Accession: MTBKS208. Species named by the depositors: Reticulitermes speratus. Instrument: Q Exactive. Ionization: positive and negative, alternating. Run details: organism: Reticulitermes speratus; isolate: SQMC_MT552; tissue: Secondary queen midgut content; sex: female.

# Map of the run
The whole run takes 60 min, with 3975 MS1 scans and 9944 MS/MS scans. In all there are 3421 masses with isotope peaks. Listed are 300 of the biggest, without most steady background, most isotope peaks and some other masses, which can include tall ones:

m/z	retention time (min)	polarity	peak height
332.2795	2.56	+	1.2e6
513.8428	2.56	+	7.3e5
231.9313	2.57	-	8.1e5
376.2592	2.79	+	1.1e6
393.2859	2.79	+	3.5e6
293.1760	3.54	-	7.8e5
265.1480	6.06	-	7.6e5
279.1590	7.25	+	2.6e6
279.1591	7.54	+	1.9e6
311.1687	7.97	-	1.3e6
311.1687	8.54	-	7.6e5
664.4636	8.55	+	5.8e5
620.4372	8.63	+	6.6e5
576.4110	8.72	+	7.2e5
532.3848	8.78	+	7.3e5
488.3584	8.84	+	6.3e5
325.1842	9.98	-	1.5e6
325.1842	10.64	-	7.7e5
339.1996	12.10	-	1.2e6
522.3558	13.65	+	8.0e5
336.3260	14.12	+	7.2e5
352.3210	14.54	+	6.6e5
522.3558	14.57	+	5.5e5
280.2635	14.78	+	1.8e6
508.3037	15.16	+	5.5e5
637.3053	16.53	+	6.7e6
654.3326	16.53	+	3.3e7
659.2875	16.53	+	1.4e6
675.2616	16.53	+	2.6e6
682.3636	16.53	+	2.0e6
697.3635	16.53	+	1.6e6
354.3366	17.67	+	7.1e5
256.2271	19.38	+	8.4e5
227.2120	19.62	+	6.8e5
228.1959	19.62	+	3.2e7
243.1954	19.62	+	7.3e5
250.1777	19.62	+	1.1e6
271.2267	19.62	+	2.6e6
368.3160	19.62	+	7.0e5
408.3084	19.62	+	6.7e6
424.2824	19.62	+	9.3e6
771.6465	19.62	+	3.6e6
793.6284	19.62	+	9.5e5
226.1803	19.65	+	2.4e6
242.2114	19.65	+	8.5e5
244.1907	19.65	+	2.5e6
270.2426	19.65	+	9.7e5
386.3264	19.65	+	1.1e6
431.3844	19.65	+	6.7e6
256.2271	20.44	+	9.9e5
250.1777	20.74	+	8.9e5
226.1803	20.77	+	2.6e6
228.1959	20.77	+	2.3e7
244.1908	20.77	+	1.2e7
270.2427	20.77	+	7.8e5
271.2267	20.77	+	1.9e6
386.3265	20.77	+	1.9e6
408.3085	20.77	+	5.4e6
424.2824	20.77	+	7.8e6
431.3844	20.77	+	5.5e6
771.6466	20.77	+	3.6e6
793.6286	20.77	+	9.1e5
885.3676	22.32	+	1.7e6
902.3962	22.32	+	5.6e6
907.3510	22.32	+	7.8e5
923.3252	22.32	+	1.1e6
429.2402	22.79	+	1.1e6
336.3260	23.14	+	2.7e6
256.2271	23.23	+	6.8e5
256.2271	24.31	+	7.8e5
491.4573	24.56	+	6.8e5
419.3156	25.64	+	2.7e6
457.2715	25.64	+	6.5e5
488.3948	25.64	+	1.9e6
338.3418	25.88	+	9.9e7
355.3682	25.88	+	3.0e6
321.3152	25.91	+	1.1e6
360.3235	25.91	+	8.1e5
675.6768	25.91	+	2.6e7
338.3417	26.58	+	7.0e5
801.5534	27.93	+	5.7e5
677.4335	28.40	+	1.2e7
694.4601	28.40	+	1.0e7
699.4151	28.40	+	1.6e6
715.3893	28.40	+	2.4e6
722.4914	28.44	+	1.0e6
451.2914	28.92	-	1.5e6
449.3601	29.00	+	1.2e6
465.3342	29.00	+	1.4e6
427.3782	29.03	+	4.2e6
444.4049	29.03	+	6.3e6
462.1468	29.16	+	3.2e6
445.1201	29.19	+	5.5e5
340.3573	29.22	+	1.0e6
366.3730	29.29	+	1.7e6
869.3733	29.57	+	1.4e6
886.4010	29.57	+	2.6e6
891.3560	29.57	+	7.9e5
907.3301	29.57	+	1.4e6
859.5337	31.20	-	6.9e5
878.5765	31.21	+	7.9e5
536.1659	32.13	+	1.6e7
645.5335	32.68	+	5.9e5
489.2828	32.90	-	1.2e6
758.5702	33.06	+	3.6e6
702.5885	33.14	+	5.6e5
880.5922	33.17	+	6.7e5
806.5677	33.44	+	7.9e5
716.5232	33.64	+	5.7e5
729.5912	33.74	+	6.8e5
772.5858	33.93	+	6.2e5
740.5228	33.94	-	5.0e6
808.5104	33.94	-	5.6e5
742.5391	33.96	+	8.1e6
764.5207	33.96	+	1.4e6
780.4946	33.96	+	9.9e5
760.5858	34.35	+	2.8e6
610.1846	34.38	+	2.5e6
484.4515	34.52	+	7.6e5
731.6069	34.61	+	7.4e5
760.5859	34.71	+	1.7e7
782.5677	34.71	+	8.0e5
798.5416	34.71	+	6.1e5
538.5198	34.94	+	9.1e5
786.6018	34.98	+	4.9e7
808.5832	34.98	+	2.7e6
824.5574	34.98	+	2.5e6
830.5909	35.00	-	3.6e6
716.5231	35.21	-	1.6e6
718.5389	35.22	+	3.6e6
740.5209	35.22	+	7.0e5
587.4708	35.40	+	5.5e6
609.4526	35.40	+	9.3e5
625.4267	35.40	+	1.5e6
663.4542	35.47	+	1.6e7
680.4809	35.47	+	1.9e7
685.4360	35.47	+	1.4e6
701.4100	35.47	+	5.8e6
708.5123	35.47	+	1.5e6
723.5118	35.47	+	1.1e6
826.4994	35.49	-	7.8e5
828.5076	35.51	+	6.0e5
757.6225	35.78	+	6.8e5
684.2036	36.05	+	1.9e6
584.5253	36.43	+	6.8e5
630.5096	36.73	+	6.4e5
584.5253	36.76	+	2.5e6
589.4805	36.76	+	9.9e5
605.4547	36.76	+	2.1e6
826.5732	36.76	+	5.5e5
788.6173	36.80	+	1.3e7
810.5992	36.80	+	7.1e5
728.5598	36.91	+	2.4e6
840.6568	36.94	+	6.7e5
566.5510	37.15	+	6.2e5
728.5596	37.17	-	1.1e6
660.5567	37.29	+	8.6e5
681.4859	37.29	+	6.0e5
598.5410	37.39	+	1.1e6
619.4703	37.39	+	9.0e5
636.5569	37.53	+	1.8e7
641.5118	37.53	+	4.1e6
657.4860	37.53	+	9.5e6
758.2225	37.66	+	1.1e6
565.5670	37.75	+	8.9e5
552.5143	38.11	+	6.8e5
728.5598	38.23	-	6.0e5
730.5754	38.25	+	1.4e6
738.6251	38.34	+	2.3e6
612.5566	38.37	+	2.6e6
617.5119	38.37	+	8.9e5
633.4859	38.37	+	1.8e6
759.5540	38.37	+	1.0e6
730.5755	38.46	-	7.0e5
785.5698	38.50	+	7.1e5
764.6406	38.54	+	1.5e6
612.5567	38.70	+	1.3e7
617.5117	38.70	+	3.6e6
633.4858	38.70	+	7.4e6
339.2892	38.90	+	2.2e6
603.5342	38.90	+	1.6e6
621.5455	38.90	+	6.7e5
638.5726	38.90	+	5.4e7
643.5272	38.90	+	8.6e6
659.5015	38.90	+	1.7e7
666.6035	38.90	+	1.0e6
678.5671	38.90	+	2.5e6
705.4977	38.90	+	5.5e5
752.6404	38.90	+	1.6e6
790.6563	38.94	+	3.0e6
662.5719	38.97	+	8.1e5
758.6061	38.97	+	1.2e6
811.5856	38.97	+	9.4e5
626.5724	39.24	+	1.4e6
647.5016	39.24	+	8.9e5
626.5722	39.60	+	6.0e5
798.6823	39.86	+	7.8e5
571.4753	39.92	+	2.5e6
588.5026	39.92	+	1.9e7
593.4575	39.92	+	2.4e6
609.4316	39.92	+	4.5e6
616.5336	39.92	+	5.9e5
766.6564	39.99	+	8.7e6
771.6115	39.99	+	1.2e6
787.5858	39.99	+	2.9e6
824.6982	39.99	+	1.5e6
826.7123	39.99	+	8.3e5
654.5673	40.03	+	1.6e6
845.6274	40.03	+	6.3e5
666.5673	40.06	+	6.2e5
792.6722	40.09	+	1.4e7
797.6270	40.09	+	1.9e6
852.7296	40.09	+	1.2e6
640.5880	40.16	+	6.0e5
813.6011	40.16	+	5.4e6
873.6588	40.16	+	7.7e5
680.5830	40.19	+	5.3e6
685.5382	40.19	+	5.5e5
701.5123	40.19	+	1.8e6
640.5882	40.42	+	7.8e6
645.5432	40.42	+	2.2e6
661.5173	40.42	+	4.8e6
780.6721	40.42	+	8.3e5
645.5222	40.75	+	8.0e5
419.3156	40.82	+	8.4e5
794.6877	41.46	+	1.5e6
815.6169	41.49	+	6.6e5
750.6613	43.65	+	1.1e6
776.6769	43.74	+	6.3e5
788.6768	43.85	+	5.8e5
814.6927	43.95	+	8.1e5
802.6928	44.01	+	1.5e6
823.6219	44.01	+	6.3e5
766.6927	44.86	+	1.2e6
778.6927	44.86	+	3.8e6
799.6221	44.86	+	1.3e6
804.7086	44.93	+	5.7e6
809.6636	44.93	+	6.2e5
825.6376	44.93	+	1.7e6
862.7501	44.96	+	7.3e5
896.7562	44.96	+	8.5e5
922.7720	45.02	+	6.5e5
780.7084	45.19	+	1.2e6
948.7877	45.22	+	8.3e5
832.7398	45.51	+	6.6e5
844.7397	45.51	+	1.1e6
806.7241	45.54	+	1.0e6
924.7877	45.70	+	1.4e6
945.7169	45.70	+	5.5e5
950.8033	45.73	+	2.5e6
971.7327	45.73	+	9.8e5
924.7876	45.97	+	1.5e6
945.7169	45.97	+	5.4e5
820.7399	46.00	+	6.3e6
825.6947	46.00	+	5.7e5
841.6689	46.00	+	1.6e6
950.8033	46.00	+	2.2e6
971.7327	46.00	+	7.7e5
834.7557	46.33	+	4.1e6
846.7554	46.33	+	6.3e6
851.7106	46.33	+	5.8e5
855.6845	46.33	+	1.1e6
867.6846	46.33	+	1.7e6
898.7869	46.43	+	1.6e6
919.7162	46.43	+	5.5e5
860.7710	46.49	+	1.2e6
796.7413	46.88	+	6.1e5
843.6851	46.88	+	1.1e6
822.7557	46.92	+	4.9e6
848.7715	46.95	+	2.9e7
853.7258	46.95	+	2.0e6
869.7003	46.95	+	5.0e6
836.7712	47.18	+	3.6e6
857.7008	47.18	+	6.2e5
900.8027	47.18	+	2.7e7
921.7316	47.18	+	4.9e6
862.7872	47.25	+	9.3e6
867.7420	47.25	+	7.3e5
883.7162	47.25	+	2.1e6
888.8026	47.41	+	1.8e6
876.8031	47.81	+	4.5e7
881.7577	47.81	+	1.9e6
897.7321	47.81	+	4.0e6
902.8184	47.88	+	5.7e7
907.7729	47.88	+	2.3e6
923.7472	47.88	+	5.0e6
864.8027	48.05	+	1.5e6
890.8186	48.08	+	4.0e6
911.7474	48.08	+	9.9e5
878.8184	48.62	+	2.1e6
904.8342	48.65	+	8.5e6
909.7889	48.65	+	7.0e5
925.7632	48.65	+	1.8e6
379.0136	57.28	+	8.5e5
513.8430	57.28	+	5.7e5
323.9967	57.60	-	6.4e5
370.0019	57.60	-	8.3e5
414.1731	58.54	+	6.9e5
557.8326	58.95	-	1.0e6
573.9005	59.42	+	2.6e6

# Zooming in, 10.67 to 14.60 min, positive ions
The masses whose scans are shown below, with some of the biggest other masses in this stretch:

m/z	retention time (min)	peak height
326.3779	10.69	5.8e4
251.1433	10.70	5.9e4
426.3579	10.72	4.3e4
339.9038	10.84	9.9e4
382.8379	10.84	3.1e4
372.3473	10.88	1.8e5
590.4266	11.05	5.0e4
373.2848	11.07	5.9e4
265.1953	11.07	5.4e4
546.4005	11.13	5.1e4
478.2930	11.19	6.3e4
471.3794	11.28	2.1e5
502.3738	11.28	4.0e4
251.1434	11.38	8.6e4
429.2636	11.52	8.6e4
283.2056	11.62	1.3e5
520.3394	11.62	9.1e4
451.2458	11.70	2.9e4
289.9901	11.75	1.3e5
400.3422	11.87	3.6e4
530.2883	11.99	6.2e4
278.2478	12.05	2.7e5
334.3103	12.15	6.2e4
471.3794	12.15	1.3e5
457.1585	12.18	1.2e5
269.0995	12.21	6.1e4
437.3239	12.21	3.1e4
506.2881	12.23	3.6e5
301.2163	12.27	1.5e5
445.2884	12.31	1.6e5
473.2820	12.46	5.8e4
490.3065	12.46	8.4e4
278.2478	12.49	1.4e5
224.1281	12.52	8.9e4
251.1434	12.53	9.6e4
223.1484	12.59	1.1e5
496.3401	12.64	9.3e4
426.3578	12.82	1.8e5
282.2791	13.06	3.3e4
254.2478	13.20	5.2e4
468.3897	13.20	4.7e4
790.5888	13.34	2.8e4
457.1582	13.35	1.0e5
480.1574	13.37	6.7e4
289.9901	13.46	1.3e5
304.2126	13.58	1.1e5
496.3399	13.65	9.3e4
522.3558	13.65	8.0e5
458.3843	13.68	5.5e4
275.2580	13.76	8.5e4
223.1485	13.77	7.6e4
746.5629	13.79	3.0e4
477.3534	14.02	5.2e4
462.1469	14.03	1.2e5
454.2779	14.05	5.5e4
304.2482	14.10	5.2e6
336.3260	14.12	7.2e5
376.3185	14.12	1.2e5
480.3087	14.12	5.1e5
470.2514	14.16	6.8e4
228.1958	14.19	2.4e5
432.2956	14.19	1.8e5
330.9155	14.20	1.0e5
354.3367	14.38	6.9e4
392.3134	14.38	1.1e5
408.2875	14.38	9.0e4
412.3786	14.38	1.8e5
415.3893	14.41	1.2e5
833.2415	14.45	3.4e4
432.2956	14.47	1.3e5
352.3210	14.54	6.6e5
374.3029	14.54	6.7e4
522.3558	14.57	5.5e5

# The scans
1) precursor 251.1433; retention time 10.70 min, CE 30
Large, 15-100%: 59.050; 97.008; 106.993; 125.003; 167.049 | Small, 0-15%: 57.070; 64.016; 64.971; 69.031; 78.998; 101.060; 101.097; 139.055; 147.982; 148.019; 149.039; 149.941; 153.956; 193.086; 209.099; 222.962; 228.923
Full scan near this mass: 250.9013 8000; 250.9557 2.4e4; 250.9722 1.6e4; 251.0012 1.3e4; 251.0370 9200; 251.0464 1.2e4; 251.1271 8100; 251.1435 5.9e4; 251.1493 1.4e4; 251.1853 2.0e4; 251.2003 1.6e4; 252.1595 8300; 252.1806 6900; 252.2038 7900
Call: Not annotated. The spectrum may be mixed.

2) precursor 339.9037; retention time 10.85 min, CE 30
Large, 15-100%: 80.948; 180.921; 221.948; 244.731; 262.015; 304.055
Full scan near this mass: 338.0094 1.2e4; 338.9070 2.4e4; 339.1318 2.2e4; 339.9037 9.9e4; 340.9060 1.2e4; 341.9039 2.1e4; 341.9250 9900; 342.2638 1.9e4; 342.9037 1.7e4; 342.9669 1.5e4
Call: Likely inorganic or metal-containing ion. Confidence 0.65.

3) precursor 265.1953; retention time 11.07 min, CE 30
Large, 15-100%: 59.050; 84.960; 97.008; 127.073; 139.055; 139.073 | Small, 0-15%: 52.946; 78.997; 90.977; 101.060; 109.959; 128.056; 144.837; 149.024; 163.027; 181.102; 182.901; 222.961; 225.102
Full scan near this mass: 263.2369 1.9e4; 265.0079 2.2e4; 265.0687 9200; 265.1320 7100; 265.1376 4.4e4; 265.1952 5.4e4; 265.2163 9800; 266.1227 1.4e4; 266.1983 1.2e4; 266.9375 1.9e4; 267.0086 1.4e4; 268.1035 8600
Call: No annotation. The spectrum may be mixed.

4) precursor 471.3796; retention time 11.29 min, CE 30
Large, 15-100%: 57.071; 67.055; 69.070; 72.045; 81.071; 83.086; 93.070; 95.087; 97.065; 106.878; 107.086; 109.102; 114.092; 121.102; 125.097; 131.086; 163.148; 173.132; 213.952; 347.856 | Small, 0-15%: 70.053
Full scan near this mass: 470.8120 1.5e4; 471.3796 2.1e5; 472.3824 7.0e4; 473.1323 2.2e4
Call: Unknown.

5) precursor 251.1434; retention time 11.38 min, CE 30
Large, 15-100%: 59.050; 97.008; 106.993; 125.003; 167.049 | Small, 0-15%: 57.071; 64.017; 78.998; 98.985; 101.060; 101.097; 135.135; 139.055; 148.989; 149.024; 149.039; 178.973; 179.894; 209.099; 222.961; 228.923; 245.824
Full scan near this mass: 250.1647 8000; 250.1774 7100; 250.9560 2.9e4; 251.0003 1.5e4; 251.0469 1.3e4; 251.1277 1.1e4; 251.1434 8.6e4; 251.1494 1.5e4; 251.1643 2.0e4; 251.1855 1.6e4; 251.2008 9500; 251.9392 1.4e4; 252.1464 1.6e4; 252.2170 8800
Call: Unknown. The spectrum may be mixed.

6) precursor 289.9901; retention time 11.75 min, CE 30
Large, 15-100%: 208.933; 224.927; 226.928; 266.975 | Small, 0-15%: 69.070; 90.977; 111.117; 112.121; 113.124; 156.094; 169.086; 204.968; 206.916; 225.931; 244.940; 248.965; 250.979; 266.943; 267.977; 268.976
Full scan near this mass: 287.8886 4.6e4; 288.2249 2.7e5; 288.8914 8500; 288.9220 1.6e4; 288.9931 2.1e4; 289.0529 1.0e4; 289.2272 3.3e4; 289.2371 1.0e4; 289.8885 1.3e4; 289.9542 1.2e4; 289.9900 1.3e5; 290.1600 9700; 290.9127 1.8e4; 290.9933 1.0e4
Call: Likely inorganic or metal-containing ion. Confidence 0.80.

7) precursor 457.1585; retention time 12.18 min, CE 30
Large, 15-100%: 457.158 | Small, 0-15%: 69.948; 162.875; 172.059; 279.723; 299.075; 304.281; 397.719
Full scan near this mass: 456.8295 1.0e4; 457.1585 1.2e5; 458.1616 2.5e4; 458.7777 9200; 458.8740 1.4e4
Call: Best ion formula, uncertain: C21H26N2NaO8+. This ion alone may not settle the call.

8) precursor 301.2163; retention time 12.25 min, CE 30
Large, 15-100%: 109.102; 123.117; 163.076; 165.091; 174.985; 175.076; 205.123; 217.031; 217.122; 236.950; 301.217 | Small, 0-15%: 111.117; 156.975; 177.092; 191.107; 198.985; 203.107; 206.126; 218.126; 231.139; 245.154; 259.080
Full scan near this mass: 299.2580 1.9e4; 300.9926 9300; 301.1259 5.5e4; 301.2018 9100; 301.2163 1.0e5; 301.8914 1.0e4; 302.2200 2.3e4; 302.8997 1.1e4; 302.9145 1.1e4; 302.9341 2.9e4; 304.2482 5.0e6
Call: Best ion formula, uncertain: C20H29O2+. Confidence 0.73.
Peak formulas, by exact mass: m/z 301.217 precursor | m/z 245.154 C16H21O2+ (C4H8 lost) | m/z 231.139 C15H19O2+ (C5H10 lost) | m/z 205.123 C13H17O2+ (C7H12 lost) | m/z 203.107 C13H15O2+ (C7H14 lost) | m/z 191.107 C12H15O2+ (C8H14 lost) | m/z 177.092 C11H13O2+ (C9H16 lost) | m/z 175.076 C11H11O2+ (C9H18 lost) | m/z 165.091 C10H13O2+ (C10H16 lost) | m/z 163.076 C10H11O2+ (C10H18 lost) | m/z 123.117 C9H15+ (C11H14O2 lost) | m/z 111.117 C8H15+ (C12H14O2 lost) | m/z 109.102 C8H13+ (C12H16O2 lost)

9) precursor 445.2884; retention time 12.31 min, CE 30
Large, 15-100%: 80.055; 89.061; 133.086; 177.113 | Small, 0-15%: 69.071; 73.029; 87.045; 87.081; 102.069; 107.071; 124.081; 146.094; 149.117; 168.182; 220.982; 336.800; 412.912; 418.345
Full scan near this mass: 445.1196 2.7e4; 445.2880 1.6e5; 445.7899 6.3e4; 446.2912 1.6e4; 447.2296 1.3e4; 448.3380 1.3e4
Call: No annotation.

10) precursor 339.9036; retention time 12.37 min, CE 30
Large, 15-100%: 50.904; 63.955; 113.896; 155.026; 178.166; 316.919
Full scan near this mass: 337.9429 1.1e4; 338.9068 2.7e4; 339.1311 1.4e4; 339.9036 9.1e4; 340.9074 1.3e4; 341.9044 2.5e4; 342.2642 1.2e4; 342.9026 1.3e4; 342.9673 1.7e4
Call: Likely inorganic or metal-containing ion. Confidence 0.65.

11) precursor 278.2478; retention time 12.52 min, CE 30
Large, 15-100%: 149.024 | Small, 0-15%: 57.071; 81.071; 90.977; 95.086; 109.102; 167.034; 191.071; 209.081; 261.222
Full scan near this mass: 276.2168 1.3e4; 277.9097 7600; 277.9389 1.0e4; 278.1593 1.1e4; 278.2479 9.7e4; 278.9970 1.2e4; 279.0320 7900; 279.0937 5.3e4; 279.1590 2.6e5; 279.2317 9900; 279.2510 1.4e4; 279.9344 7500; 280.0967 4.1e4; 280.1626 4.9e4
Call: Best ion formula, uncertain: C18H32NO+. The call may need more than this one scan. Much of the strong signal is not assigned to this ion.

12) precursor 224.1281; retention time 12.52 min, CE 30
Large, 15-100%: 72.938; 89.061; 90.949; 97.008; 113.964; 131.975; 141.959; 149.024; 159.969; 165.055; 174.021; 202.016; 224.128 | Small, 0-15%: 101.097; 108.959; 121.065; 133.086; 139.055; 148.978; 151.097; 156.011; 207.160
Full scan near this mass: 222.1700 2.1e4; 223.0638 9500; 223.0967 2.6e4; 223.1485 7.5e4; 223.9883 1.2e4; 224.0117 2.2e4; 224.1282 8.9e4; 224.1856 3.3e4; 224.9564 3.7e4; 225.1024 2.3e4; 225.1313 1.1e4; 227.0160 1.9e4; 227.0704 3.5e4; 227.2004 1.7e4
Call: Best ion formula, uncertain: C12H18NO3+. The call may need more than this one scan. Much of the strong signal is not assigned to this ion.

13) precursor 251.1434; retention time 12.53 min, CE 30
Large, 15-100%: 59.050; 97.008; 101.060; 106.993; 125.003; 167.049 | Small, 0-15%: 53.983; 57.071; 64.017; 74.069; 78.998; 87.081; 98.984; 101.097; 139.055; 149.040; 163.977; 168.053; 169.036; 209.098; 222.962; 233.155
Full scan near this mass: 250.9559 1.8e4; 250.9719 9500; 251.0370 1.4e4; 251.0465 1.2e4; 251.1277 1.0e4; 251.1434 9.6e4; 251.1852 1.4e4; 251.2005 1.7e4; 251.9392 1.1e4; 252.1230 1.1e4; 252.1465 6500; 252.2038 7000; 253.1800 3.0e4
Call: Unknown. The spectrum may be mixed.

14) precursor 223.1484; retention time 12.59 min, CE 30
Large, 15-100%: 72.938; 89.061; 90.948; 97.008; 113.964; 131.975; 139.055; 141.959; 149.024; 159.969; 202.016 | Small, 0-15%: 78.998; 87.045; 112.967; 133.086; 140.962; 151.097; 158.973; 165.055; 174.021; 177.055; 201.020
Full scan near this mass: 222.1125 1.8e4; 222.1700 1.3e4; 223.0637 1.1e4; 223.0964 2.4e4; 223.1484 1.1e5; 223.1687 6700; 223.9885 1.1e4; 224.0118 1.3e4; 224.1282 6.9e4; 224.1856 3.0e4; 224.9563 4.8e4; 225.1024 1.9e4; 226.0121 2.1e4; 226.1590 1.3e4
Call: Not annotated.

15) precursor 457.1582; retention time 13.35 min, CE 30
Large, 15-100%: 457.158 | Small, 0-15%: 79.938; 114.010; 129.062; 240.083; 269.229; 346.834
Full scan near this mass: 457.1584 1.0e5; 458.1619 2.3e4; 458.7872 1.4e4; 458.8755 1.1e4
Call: The ion is C21H26N2NaO8+. This ion alone may not settle the call.

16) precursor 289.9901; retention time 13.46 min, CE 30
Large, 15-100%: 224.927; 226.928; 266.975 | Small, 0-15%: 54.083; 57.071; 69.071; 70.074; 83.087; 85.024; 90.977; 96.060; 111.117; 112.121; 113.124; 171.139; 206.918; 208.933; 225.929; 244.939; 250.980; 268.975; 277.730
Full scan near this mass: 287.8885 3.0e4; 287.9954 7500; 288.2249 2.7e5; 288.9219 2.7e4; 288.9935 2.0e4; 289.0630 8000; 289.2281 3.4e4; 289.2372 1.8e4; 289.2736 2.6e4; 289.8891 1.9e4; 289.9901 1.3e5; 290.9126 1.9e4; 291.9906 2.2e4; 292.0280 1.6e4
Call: Likely inorganic or metal-containing ion. Confidence 0.80.

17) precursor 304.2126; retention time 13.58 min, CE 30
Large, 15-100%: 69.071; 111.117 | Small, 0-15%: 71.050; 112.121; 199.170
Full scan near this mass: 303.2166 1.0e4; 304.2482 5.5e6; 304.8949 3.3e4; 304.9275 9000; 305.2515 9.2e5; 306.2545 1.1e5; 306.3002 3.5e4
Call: Tentative formulas, best first: C15H30NO5+, score 0.29. The spectrum may be mixed.

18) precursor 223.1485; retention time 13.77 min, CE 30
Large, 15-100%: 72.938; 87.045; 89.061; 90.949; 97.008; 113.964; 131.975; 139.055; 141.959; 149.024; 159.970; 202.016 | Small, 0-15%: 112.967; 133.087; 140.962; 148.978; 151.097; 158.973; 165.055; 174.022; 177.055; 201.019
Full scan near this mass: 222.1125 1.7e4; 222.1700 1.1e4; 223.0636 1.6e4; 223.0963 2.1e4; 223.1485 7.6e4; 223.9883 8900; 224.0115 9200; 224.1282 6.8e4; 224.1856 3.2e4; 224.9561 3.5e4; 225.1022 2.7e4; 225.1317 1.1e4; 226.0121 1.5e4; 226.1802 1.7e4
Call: Unassigned.

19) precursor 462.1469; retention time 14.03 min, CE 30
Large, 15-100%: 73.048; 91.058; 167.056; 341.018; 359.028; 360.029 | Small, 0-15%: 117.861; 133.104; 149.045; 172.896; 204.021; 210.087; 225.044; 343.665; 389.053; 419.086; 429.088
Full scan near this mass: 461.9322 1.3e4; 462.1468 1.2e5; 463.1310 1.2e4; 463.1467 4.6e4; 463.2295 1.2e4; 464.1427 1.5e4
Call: Likely siloxane background ion. Confidence 0.95.

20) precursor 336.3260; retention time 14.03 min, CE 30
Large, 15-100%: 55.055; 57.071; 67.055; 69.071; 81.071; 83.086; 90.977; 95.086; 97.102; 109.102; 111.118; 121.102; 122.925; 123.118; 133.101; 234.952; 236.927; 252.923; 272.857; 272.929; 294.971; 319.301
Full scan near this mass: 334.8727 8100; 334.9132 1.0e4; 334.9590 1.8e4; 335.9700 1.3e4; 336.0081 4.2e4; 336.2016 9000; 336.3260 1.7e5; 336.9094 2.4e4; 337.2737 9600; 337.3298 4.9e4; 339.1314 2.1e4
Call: Best ion formula, uncertain: C22H42NO+. Confidence 0.74.
Peak formulas, by exact mass: m/z 319.301 C22H39O+ (NH3 lost) | m/z 133.101 C10H13+ | m/z 123.118 C9H15+ | m/z 121.102 C9H13+ | m/z 111.118 C8H15+ | m/z 109.102 C8H13+ | m/z 97.102 C7H13+ | m/z 95.086 C7H11+ | m/z 83.086 C6H11+ | m/z 81.071 C6H9+ | m/z 69.071 C5H9+ | m/z 67.055 C5H7+ | m/z 57.071 C4H9+ | m/z 55.055 C4H7+

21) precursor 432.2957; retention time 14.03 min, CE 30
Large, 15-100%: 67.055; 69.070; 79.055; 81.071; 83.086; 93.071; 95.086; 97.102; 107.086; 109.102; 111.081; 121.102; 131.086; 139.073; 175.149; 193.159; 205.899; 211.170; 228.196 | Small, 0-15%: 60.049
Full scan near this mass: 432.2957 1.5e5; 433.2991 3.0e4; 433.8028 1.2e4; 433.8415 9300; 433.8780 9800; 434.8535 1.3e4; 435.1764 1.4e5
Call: No confident match or formula.

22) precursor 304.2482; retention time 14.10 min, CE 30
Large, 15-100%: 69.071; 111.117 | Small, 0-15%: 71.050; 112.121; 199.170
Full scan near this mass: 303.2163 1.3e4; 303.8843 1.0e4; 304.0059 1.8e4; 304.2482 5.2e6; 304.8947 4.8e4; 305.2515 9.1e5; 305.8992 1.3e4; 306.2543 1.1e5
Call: [M+NH4]+ of C16H30O4, probably 2,2,4-Trimethyl-1,3-pentadienol diisobutyrate, CC(C)C(=O)OCC(C)(C)C(OC(=O)C(C)C)C(C)C. Confidence 0.87. Class: Carboxylic acids and derivatives.
Chance of each structure for C16H30O4 [M+NH4]+: 2,2,4-Trimethyl-1,3-pentadienol diisobutyrate, CC(C)C(=O)OCC(C)(C)C(OC(=O)C(C)C)C(C)C: 0.87 | (3-butanoyloxy-2,2,4-trimethylpentyl) butanoate, CCCC(=O)OCC(C)(C)C(OC(=O)CCC)C(C)C: 0.04 | not listed: 0.09
Peak formulas, by exact mass: m/z 199.170 C12H23O2+ (C4H11NO2 lost) | m/z 111.117 C8H15+ (C8H19NO4 lost) | m/z 69.071 C5H9+

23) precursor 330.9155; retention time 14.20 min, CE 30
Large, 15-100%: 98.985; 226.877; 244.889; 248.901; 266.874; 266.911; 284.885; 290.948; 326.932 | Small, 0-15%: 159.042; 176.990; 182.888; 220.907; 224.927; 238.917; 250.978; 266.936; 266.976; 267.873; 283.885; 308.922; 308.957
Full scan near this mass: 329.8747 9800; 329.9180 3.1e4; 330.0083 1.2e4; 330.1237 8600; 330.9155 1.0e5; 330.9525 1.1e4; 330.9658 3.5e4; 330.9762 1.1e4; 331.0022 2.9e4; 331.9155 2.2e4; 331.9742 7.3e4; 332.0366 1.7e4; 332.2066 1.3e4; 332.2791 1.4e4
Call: Likely inorganic or metal-containing ion. Confidence 0.80.

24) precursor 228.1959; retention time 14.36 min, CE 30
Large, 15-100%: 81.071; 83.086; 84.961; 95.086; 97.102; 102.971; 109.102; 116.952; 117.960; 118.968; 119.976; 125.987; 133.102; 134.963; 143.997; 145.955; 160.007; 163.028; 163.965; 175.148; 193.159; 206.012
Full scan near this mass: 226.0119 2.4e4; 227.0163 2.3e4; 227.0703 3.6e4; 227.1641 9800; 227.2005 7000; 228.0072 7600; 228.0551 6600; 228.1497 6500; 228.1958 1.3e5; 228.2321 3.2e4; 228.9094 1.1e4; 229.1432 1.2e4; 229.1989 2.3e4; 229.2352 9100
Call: The ion is C13H26NO2+. Much of the strong signal is not assigned to this ion.

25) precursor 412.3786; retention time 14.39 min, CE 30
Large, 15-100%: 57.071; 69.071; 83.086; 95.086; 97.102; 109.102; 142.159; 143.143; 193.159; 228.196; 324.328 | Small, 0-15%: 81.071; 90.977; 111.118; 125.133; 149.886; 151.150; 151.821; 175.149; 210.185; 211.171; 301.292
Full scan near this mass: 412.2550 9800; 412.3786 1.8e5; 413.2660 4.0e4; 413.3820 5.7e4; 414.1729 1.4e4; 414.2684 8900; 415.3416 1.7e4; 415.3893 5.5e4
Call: Best ion formula, uncertain: C25H50NO3+. Confidence 0.60.
Peak formulas, by exact mass: m/z 324.328 C21H42NO+ (C4H8O2 lost) | m/z 228.196 C13H26NO2+ (C12H24O lost) | m/z 211.171 C13H23O2+ | m/z 210.185 C13H24NO+ | m/z 193.159 C13H21O+ | m/z 175.149 C13H19+ | m/z 143.143 C9H19O+ | m/z 142.159 C9H20N+ | m/z 125.133 C9H17+ | m/z 111.118 C8H15+ | m/z 109.102 C8H13+ | m/z 97.102 C7H13+ | m/z 95.086 C7H11+ | m/z 83.086 C6H11+ | m/z 81.071 C6H9+ | m/z 69.071 C5H9+ | m/z 57.071 C4H9+

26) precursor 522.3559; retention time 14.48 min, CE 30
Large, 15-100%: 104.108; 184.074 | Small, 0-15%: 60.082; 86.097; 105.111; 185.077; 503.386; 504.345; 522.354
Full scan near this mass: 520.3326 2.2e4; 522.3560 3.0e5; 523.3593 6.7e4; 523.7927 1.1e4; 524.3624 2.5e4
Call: [M+H]+ of LPC 18:1, C26H52NO7P (rule-based lipid annotation). The chain is known only by its carbons and double bonds.
Peak formulas, by exact mass: m/z 522.354 precursor | m/z 184.074 C5H15NO4P+ | m/z 104.108 C5H14NO+ | m/z 86.097 C5H12N+

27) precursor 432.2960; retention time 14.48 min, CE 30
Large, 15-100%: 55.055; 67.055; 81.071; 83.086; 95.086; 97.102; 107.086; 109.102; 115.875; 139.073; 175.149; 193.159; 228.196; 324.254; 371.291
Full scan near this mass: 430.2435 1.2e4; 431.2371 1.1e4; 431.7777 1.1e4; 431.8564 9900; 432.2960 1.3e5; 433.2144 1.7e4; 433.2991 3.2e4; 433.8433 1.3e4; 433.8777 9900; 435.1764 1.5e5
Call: No confident match or formula.

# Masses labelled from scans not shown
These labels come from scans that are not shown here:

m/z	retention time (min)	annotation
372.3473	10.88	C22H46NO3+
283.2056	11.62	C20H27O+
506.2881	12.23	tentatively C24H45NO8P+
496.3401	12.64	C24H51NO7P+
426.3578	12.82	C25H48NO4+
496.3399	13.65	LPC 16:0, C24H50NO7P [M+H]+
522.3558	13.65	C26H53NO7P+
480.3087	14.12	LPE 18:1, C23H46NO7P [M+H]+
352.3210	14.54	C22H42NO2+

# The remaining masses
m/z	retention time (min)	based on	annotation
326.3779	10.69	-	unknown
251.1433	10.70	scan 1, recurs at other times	unknown (perhaps background, or a peak's tail)
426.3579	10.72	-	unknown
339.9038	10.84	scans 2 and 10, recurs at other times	probably an inorganic or metal-containing ion (perhaps background, or a peak's tail)
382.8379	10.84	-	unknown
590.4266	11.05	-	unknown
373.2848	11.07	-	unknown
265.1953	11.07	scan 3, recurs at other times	unknown (perhaps background, or a peak's tail)
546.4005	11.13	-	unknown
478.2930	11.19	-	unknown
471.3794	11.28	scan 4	unknown
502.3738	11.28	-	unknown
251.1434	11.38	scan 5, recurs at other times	unknown (perhaps background, or a peak's tail)
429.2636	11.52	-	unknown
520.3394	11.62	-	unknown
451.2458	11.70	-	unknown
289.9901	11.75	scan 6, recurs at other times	probably an inorganic or metal-containing ion (perhaps background, or a peak's tail)
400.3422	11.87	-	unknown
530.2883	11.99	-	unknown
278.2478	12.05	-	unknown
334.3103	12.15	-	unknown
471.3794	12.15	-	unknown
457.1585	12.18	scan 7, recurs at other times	tentatively C21H26N2NaO8+ (perhaps background, or a peak's tail)
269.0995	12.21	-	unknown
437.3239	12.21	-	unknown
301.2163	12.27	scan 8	tentatively C20H29O2+
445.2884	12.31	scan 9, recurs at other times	unknown (perhaps background, or a peak's tail)
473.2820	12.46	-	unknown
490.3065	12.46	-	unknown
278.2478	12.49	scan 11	tentatively C18H32NO+ (the spectrum may be mixed)
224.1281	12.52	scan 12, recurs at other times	tentatively C12H18NO3+ (the spectrum may be mixed) (perhaps background, or a peak's tail)
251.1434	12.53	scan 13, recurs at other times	unknown (perhaps background, or a peak's tail)
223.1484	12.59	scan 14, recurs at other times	unknown (perhaps background, or a peak's tail)
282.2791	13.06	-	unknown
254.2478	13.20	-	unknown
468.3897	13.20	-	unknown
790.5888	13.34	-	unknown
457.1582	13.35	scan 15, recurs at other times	probably C21H26N2NaO8+ (perhaps background, or a peak's tail)
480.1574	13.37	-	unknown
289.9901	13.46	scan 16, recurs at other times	probably an inorganic or metal-containing ion (perhaps background, or a peak's tail)
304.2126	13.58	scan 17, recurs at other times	unknown (perhaps background, or a peak's tail)
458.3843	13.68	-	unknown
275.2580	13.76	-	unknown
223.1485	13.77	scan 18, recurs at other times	unknown (perhaps background, or a peak's tail)
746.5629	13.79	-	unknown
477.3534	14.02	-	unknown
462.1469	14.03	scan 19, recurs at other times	probably a siloxane background ion (perhaps background, or a peak's tail)
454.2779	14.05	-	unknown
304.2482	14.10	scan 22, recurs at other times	likely 2,2,4-Trimethyl-1,3-pentadienol diisobutyrate, C16H30O4 [M+NH4]+, usually a lab contaminant (perhaps background, or a peak's tail)
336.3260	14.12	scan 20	tentatively C22H42NO+
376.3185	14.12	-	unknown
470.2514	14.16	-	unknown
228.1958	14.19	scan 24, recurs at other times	probably C13H26NO2+ (the spectrum may be mixed) (perhaps background, or a peak's tail)
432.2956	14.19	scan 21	unknown
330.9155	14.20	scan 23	probably an inorganic or metal-containing ion
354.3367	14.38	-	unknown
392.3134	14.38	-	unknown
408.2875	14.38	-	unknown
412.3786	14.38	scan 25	tentatively C25H50NO3+
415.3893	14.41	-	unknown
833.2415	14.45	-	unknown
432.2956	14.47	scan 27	unknown
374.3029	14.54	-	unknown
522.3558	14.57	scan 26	LPC 18:1, C26H52NO7P [M+H]+